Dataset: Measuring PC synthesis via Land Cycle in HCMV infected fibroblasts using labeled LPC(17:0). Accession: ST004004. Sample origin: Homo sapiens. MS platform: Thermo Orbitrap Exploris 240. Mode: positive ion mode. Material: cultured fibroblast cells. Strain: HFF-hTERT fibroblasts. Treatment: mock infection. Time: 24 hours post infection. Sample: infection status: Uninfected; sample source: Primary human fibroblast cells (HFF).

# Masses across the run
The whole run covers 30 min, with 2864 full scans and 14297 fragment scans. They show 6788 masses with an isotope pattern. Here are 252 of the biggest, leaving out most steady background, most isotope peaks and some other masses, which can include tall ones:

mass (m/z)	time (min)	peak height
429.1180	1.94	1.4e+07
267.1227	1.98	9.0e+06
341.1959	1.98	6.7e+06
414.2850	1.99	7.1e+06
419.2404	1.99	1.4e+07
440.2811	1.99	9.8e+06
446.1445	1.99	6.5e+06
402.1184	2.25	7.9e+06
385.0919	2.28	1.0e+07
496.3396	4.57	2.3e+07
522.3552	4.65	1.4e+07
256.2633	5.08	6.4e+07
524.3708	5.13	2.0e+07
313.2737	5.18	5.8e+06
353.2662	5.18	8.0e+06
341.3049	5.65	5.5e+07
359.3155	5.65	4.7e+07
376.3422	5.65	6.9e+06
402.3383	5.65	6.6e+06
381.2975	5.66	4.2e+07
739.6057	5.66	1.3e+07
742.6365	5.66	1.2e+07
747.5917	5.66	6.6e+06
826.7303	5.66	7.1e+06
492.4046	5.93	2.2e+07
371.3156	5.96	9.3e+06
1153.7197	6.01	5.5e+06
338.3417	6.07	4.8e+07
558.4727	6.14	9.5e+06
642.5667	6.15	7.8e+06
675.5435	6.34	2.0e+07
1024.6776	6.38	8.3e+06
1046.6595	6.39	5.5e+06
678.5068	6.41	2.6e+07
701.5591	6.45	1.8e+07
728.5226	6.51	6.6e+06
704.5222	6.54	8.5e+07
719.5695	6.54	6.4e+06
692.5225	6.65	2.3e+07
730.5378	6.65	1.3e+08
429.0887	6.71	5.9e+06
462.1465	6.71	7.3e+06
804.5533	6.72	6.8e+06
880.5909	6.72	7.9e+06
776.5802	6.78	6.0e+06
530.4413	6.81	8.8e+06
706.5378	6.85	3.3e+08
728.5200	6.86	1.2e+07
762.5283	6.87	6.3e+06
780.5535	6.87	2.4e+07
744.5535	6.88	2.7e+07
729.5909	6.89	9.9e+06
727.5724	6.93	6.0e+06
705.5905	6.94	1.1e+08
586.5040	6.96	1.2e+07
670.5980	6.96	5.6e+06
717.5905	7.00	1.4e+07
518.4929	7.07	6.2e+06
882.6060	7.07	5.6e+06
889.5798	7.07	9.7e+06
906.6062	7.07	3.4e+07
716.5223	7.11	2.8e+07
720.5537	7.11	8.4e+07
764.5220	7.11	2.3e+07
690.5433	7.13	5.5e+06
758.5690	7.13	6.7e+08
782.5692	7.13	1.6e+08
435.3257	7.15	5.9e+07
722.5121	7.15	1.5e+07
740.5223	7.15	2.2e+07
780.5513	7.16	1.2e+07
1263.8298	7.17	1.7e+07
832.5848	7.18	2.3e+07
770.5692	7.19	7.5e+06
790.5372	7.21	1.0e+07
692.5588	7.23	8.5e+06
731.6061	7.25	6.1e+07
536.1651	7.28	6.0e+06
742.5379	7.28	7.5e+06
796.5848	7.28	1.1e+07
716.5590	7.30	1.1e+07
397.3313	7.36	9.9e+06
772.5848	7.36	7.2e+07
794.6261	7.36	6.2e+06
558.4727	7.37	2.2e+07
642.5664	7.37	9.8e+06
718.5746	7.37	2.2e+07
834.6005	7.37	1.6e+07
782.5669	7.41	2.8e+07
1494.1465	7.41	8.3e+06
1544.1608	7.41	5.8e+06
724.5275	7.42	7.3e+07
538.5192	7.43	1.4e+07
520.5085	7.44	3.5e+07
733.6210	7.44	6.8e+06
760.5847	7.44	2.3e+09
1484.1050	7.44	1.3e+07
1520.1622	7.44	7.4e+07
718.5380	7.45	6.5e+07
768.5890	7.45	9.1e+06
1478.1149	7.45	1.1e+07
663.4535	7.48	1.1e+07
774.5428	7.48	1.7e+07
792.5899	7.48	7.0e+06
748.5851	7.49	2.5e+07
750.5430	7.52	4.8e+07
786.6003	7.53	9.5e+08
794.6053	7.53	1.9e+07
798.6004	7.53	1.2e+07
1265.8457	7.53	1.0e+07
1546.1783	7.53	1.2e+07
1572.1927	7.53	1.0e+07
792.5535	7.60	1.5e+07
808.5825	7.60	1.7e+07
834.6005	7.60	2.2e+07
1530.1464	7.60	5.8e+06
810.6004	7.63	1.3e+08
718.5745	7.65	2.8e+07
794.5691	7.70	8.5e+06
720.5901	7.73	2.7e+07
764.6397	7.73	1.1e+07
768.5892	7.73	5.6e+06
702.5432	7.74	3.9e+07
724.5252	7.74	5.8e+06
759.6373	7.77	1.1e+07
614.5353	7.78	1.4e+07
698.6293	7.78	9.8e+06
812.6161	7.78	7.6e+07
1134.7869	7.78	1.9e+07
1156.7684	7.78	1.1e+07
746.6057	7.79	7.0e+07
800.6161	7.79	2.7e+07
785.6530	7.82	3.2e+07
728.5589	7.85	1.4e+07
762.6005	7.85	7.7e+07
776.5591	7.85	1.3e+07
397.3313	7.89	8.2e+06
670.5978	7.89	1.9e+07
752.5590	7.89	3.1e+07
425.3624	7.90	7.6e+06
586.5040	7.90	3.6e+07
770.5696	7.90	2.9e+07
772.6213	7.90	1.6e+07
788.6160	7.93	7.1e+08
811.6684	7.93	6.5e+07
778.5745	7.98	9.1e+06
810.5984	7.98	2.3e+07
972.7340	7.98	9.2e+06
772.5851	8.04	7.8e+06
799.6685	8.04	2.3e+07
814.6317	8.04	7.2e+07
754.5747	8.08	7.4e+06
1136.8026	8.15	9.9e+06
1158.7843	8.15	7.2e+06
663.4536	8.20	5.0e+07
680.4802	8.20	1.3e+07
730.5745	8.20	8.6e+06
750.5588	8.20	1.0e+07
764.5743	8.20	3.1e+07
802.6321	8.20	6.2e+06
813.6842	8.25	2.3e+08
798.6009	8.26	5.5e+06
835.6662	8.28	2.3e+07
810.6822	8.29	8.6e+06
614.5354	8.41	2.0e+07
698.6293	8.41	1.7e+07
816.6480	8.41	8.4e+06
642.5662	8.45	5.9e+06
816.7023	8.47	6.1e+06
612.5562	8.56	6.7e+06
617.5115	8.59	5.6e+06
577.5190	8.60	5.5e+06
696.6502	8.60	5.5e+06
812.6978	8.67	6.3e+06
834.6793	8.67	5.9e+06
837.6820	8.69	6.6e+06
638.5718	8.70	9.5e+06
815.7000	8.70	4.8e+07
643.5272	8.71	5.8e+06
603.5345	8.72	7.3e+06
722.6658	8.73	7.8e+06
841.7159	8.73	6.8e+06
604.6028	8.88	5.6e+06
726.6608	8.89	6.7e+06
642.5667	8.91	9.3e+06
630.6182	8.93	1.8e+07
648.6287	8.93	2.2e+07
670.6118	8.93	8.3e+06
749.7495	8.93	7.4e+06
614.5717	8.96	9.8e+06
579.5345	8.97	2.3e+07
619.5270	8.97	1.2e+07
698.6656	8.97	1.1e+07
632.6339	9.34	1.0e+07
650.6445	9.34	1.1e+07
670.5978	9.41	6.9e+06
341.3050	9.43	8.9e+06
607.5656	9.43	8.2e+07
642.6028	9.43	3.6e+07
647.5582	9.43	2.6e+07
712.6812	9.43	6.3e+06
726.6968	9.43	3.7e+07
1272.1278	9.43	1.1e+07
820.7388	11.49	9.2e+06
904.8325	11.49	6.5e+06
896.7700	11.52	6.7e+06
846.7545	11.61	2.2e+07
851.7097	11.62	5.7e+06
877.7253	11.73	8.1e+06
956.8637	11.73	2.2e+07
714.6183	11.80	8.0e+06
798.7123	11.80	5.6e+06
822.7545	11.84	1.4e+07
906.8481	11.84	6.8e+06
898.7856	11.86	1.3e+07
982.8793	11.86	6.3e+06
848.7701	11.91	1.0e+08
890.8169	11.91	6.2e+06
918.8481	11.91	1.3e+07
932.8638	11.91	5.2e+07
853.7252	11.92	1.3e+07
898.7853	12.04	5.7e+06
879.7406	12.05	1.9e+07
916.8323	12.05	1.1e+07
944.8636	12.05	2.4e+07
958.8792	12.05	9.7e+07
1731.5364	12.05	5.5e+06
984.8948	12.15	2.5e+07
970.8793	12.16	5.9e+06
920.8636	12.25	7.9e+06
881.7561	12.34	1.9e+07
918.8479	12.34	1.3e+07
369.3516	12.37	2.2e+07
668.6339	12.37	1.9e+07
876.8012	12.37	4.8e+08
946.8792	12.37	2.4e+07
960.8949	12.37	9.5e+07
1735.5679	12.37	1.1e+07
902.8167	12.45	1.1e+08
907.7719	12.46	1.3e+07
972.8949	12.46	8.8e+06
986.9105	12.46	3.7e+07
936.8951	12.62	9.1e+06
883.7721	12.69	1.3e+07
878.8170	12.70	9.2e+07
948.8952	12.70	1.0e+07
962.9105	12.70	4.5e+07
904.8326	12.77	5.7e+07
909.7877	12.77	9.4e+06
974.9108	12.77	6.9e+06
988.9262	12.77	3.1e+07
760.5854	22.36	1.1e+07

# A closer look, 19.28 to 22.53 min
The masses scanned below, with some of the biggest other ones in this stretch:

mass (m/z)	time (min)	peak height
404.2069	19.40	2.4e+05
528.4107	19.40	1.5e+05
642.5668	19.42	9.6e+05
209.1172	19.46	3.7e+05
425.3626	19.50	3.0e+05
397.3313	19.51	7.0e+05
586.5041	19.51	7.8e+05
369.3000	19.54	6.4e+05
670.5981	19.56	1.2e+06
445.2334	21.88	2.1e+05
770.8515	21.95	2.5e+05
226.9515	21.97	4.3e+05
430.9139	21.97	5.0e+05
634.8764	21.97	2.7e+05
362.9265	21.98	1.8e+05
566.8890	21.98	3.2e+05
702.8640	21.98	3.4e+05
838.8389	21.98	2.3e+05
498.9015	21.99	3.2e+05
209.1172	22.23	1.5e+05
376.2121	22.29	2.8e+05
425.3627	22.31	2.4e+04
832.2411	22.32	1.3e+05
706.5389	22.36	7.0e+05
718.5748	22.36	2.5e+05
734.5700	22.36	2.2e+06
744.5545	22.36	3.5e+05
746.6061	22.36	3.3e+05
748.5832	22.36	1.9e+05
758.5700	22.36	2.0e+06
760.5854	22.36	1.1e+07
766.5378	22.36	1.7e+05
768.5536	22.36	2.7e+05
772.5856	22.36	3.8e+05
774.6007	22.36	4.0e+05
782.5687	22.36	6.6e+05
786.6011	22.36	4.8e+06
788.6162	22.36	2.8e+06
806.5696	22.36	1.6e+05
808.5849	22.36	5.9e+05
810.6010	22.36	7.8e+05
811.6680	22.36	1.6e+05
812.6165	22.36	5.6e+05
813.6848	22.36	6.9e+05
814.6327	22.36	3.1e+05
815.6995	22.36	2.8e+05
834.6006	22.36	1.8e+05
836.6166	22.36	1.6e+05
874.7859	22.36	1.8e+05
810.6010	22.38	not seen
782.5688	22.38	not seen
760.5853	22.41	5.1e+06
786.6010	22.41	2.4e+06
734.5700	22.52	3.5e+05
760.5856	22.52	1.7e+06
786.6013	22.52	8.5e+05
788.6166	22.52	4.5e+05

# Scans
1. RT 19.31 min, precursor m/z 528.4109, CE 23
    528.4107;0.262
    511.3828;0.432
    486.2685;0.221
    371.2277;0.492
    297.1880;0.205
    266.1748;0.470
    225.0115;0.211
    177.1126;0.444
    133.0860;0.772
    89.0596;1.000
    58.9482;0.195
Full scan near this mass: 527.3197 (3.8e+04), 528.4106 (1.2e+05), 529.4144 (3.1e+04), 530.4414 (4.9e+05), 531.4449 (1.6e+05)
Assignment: Ion formula C26H58NO9+; adduct and structure open. Likely class: Organooxygen compounds.
Assigned peaks:
- 89.0596 C4H9O2+
- 133.0860 C6H13O3+
- 177.1126 C8H17O4+
- 266.1748 C15H24NO3+
- 371.2277 C16H35O9+
- 511.3828 C26H55O9+ (loss of NH3)
- 528.4107 precursor

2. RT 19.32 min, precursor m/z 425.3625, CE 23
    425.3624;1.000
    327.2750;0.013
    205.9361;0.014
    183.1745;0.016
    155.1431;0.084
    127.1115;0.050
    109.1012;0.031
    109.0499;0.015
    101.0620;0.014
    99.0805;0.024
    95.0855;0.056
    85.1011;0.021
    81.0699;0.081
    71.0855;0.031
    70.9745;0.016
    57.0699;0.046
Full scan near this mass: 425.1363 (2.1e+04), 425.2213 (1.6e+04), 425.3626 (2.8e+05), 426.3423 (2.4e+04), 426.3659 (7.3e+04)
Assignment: Ion formula C26H49O4+; adduct and structure open. Possibly formed in the source.
Assigned peaks:
- 57.0699 C4H9+
- 71.0855 C5H11+
- 81.0699 C6H9+
- 85.1011 C6H13+
- 95.0855 C7H11+
- 99.0805 C6H11O+
- 109.0499 C3H9O4+
- 109.1012 C8H13+
- 127.1115 C8H15O+
- 155.1431 C10H19O+
- 183.1745 C12H23O+
- 425.3624 precursor

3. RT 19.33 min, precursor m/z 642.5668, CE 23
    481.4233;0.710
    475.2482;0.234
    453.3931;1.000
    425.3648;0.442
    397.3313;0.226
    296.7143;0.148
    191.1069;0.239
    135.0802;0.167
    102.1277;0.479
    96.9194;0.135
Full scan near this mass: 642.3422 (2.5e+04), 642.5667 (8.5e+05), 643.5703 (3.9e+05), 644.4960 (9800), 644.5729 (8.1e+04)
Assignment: Ion formula C38H76NO6+; adduct and structure open. Likely class: Glycerolipids.
Assigned peaks:
- 135.0802 C9H11O+
- 191.1069 C12H15O2+
- 397.3313 C24H45O4+
- 453.3931 C28H53O4+

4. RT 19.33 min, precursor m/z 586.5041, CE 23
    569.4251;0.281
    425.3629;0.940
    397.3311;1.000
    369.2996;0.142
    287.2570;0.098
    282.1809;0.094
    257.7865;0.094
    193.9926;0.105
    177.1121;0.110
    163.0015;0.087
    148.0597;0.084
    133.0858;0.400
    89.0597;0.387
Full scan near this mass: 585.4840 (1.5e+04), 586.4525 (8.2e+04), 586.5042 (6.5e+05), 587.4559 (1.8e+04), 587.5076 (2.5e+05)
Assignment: Best ion formula, uncertain: C34H68NO6+.
Assigned peaks:
- 369.2996 C22H41O4+
- 397.3311 C24H45O4+
- 425.3629 C26H49O4+

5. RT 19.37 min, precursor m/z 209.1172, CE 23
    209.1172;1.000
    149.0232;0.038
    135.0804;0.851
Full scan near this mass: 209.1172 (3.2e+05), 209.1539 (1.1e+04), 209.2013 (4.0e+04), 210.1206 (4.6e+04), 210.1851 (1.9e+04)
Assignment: Ion formula C12H17O3+; adduct and structure open. Possibly formed in the source.
Assigned peaks:
- 135.0804 C9H11O+ (loss of C3H6O2)
- 209.1172 precursor

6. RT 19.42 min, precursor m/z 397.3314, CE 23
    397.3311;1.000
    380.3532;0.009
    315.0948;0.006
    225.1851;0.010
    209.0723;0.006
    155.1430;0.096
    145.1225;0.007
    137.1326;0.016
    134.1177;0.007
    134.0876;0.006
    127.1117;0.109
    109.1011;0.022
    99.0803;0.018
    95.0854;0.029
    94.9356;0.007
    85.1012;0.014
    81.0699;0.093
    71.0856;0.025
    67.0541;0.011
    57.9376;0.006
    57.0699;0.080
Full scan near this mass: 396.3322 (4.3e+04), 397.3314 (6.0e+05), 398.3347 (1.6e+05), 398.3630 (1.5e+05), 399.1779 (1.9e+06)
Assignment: Ion formula C24H45O4+; adduct and structure open. Likely class: Fatty Acyls. Possibly formed in the source.
Assigned peaks:
- 57.0699 C4H9+
- 67.0541 C5H7+
- 71.0856 C5H11+
- 81.0699 C6H9+
- 85.1012 C6H13+
- 95.0854 C7H11+
- 99.0803 C6H11O+
- 109.1011 C8H13+
- 127.1117 C8H15O+
- 137.1326 C10H17+
- 145.1225 C8H17O2+
- 155.1430 C10H19O+
- 225.1851 C14H25O2+
- 397.3311 precursor

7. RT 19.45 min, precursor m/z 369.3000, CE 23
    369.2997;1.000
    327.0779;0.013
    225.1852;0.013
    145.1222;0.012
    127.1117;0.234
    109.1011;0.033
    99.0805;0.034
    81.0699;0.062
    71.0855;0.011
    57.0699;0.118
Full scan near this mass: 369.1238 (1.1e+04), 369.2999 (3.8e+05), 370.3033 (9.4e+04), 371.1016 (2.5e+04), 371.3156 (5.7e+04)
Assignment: Ion formula C22H41O4+; adduct and structure open. Likely class: Fatty Acyls. Possibly formed in the source.
Assigned peaks:
- 57.0699 C4H9+
- 71.0855 C5H11+
- 81.0699 C6H9+
- 99.0805 C6H11O+
- 109.1011 C8H13+
- 127.1117 C8H15O+
- 145.1222 C8H17O2+
- 225.1852 C14H25O2+
- 369.2997 precursor

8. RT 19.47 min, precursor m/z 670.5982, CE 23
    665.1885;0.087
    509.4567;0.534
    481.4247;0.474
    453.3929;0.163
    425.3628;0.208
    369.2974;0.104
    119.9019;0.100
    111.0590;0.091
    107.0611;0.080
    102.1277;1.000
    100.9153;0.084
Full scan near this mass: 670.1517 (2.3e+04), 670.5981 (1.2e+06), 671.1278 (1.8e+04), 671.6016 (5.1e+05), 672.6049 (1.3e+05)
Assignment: Ion formula C40H80NO6+; adduct and structure open.
Assigned peaks:
- 425.3628 C26H49O4+
- 453.3929 C28H53O4+
- 481.4247 C30H57O4+
- 509.4567 C32H61O4+

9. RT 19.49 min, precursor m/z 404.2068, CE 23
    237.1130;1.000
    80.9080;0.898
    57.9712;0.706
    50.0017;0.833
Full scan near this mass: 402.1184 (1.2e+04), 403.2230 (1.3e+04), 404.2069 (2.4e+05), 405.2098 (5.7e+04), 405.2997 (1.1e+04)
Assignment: Ion formula C22H30NO6+; adduct and structure open.
Assigned peaks:
- 50.0017 C3N+
- 237.1130 C13H17O4+

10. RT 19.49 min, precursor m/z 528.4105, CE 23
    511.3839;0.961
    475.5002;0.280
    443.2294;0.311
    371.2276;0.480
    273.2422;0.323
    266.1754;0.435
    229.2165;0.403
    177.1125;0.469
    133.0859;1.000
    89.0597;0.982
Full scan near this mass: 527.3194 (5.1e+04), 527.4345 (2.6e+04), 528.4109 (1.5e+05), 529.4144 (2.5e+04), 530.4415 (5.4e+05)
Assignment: Ion formula C26H58NO9+; adduct and structure open. Likely class: Organooxygen compounds.
Assigned peaks:
- 89.0597 C4H9O2+
- 133.0859 C6H13O3+
- 177.1125 C8H17O4+
- 229.2165 C14H29O2+
- 266.1754 C15H24NO3+
- 273.2422 C16H33O3+
- 371.2276 C16H35O9+
- 511.3839 C26H55O9+ (loss of NH3)

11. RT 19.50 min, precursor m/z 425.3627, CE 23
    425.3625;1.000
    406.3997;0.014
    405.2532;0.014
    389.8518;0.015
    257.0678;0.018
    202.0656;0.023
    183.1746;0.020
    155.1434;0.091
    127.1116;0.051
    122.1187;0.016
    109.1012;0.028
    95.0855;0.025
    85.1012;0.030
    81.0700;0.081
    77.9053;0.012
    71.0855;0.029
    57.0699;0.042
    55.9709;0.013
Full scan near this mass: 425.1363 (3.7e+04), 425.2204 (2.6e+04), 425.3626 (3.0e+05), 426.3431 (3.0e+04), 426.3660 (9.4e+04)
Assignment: Ion formula C26H49O4+; adduct and structure open. Possibly formed in the source.
Assigned peaks:
- 57.0699 C4H9+
- 71.0855 C5H11+
- 81.0700 C6H9+
- 85.1012 C6H13+
- 95.0855 C7H11+
- 109.1012 C8H13+
- 127.1116 C8H15O+
- 155.1434 C10H19O+
- 183.1746 C12H23O+
- 425.3625 precursor

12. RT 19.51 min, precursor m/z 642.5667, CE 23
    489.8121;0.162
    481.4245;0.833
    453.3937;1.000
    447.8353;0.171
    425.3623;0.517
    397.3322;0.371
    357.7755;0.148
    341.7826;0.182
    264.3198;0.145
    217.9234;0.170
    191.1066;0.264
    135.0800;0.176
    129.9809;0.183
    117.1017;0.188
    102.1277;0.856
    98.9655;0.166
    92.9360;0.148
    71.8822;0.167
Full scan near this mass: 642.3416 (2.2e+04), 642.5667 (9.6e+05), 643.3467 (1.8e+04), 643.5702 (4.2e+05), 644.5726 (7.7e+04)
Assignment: Ion formula C38H76NO6+; adduct and structure open. Likely class: Glycerolipids.
Assigned peaks:
- 135.0800 C9H11O+
- 191.1066 C12H15O2+
- 397.3322 C24H45O4+
- 425.3623 C26H49O4+
- 453.3937 C28H53O4+
- 481.4245 C30H57O4+

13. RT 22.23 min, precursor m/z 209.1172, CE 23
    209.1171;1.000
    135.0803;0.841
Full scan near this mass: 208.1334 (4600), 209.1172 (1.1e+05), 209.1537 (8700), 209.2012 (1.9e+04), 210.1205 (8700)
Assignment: Ion formula C12H17O3+; adduct and structure open.
Assigned peaks:
- 135.0803 C9H11O+ (loss of C3H6O2)
- 209.1171 precursor

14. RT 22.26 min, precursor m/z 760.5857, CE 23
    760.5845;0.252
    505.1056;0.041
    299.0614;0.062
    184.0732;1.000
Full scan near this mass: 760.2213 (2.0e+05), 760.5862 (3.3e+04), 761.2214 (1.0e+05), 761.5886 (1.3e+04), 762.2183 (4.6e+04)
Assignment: Ion C42H83NO8P+, likely [M+H]+ of C42H82NO8P; structure open. Likely class: Glycerophospholipids.
Assigned peaks:
- 184.0732 C5H15NO4P+
- 760.5845 precursor

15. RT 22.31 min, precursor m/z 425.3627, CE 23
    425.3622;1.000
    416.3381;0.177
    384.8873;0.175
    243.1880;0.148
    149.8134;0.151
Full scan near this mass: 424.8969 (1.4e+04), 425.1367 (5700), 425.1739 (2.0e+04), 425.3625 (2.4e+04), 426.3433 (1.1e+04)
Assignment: Best ion formula, uncertain: C26H49O4+. This scan alone may not settle the call. The spectrum may be mixed.

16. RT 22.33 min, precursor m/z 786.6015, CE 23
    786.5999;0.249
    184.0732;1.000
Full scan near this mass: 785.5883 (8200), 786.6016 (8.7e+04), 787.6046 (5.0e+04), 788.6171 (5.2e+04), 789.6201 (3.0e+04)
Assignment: Lipid: PC 36:2 (C44H84NO8P, [M+H]+).
Assigned peaks:
- 184.0732 C5H15NO4P+
- 786.5999 precursor

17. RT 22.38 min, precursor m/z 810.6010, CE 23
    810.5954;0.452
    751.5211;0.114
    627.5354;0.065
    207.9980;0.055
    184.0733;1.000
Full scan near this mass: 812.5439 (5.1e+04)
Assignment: Level 3: PC 38:4 | C46H84NO8P | [M+H]+.
Assigned peaks:
- 184.0733 C5H15NO4P+
- 627.5354 C41H71O4+
- 810.5954 precursor

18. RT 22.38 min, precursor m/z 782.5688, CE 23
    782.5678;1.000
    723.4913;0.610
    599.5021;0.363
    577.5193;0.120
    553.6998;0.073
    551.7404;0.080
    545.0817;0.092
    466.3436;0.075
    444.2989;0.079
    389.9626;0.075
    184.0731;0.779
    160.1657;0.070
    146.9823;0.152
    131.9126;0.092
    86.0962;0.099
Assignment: Ion formula C42H82NNaO8P+; adduct and structure open. Likely class: Glycerophospholipids.
Assigned peaks:
- 86.0962 C5H12N+
- 146.9823 C2H5NaO4P+
- 466.3436 C27H49NO3P+
- 577.5193 C37H69O4+
- 723.4913 C39H73NaO8P+ (loss of C3H9N)
- 782.5678 precursor

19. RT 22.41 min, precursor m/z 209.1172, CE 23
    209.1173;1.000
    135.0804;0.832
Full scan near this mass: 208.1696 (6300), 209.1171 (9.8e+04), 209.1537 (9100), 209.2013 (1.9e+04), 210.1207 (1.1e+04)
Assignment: Ion formula C12H17O3+; adduct and structure open.
Assigned peaks:
- 135.0804 C9H11O+ (loss of C3H6O2)
- 209.1173 precursor

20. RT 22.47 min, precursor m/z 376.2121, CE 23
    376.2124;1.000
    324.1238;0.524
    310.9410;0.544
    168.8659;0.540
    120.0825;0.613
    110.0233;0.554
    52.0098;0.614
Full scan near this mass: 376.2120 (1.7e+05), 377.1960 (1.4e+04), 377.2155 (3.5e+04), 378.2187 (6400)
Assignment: Best ion formula, uncertain: C21H30NO5+. Another ion of the same compound would help confirm this. Much of the strong signal is not assigned to this ion.

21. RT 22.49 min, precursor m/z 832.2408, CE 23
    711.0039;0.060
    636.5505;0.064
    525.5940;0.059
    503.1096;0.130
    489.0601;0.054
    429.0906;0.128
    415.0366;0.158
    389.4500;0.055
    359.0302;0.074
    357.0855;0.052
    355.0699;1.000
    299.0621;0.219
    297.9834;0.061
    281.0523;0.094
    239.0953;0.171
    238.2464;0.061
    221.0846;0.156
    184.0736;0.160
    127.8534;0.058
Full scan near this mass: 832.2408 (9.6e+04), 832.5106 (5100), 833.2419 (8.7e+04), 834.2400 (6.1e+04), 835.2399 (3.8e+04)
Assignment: Likely siloxane background ion.

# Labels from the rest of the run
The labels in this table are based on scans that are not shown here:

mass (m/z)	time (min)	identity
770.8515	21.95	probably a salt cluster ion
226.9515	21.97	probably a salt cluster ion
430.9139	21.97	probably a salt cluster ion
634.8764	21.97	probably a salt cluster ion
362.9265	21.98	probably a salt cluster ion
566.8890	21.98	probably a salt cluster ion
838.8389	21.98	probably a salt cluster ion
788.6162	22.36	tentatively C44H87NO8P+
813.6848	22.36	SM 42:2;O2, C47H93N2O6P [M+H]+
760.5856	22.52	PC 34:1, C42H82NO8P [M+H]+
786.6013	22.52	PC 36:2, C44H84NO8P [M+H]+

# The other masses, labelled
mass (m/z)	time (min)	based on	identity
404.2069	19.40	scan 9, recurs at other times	C22H30NO6+ (perhaps background, or a peak's tail)
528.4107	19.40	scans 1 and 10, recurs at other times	C26H58NO9+ (perhaps background, or a peak's tail)
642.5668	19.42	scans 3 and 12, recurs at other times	C38H76NO6+ (perhaps background, or a peak's tail)
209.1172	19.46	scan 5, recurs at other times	C12H17O3+ (perhaps background, or a peak's tail)
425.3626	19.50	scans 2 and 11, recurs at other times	C26H49O4+ (perhaps background, or a peak's tail)
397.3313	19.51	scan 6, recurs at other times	C24H45O4+ (perhaps background, or a peak's tail)
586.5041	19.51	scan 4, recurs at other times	tentatively C34H68NO6+ (perhaps background, or a peak's tail)
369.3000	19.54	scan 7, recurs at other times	C22H41O4+ (perhaps background, or a peak's tail)
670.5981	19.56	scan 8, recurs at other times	C40H80NO6+ (perhaps background, or a peak's tail)
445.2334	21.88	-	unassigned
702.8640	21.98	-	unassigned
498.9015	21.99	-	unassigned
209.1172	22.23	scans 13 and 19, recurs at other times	C12H17O3+ (perhaps background, or a peak's tail)
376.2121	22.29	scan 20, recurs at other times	tentatively C21H30NO5+ (the spectrum may be mixed) (perhaps background, or a peak's tail)
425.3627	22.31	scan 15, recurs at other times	tentatively C26H49O4+ (the spectrum may be mixed) (perhaps background, or a peak's tail)
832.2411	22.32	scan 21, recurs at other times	probably a siloxane background ion (perhaps background, or a peak's tail)
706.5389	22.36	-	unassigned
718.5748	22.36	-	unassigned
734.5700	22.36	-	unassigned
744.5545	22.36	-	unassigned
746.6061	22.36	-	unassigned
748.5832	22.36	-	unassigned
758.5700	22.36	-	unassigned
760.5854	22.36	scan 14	probably C42H82NO8P [M+H]+
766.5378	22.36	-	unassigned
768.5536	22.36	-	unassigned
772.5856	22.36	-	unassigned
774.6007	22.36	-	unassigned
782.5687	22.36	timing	probably [M+Na]+ of the molecule that gives 760.5854 (C42H82NO8P)
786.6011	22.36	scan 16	PC 36:2, C44H84NO8P [M+H]+
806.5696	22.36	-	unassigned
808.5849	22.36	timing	probably [M+Na]+ of the molecule that gives 786.6011 (PC 36:2)
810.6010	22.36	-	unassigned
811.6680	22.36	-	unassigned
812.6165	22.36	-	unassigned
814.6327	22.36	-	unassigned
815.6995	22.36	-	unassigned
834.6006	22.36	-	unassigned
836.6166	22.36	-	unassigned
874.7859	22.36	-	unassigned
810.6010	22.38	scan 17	PC 38:4, C46H84NO8P [M+H]+ (not in the survey scan, so doubtful)
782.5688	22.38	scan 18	C42H82NNaO8P+ (not in the survey scan, so doubtful)
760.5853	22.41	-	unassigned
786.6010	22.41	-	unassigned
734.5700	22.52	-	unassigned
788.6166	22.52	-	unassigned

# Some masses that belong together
- At 22.36 min, 2 masses probably come from one molecule, PC 36:2 (C44H84NO8P): 786.6011 [M+H]+ and 808.5849 [M+Na]+.
- At 22.36 min, 2 masses probably come from one molecule, C42H82NO8P: 760.5854 [M+H]+ and 782.5687 [M+Na]+.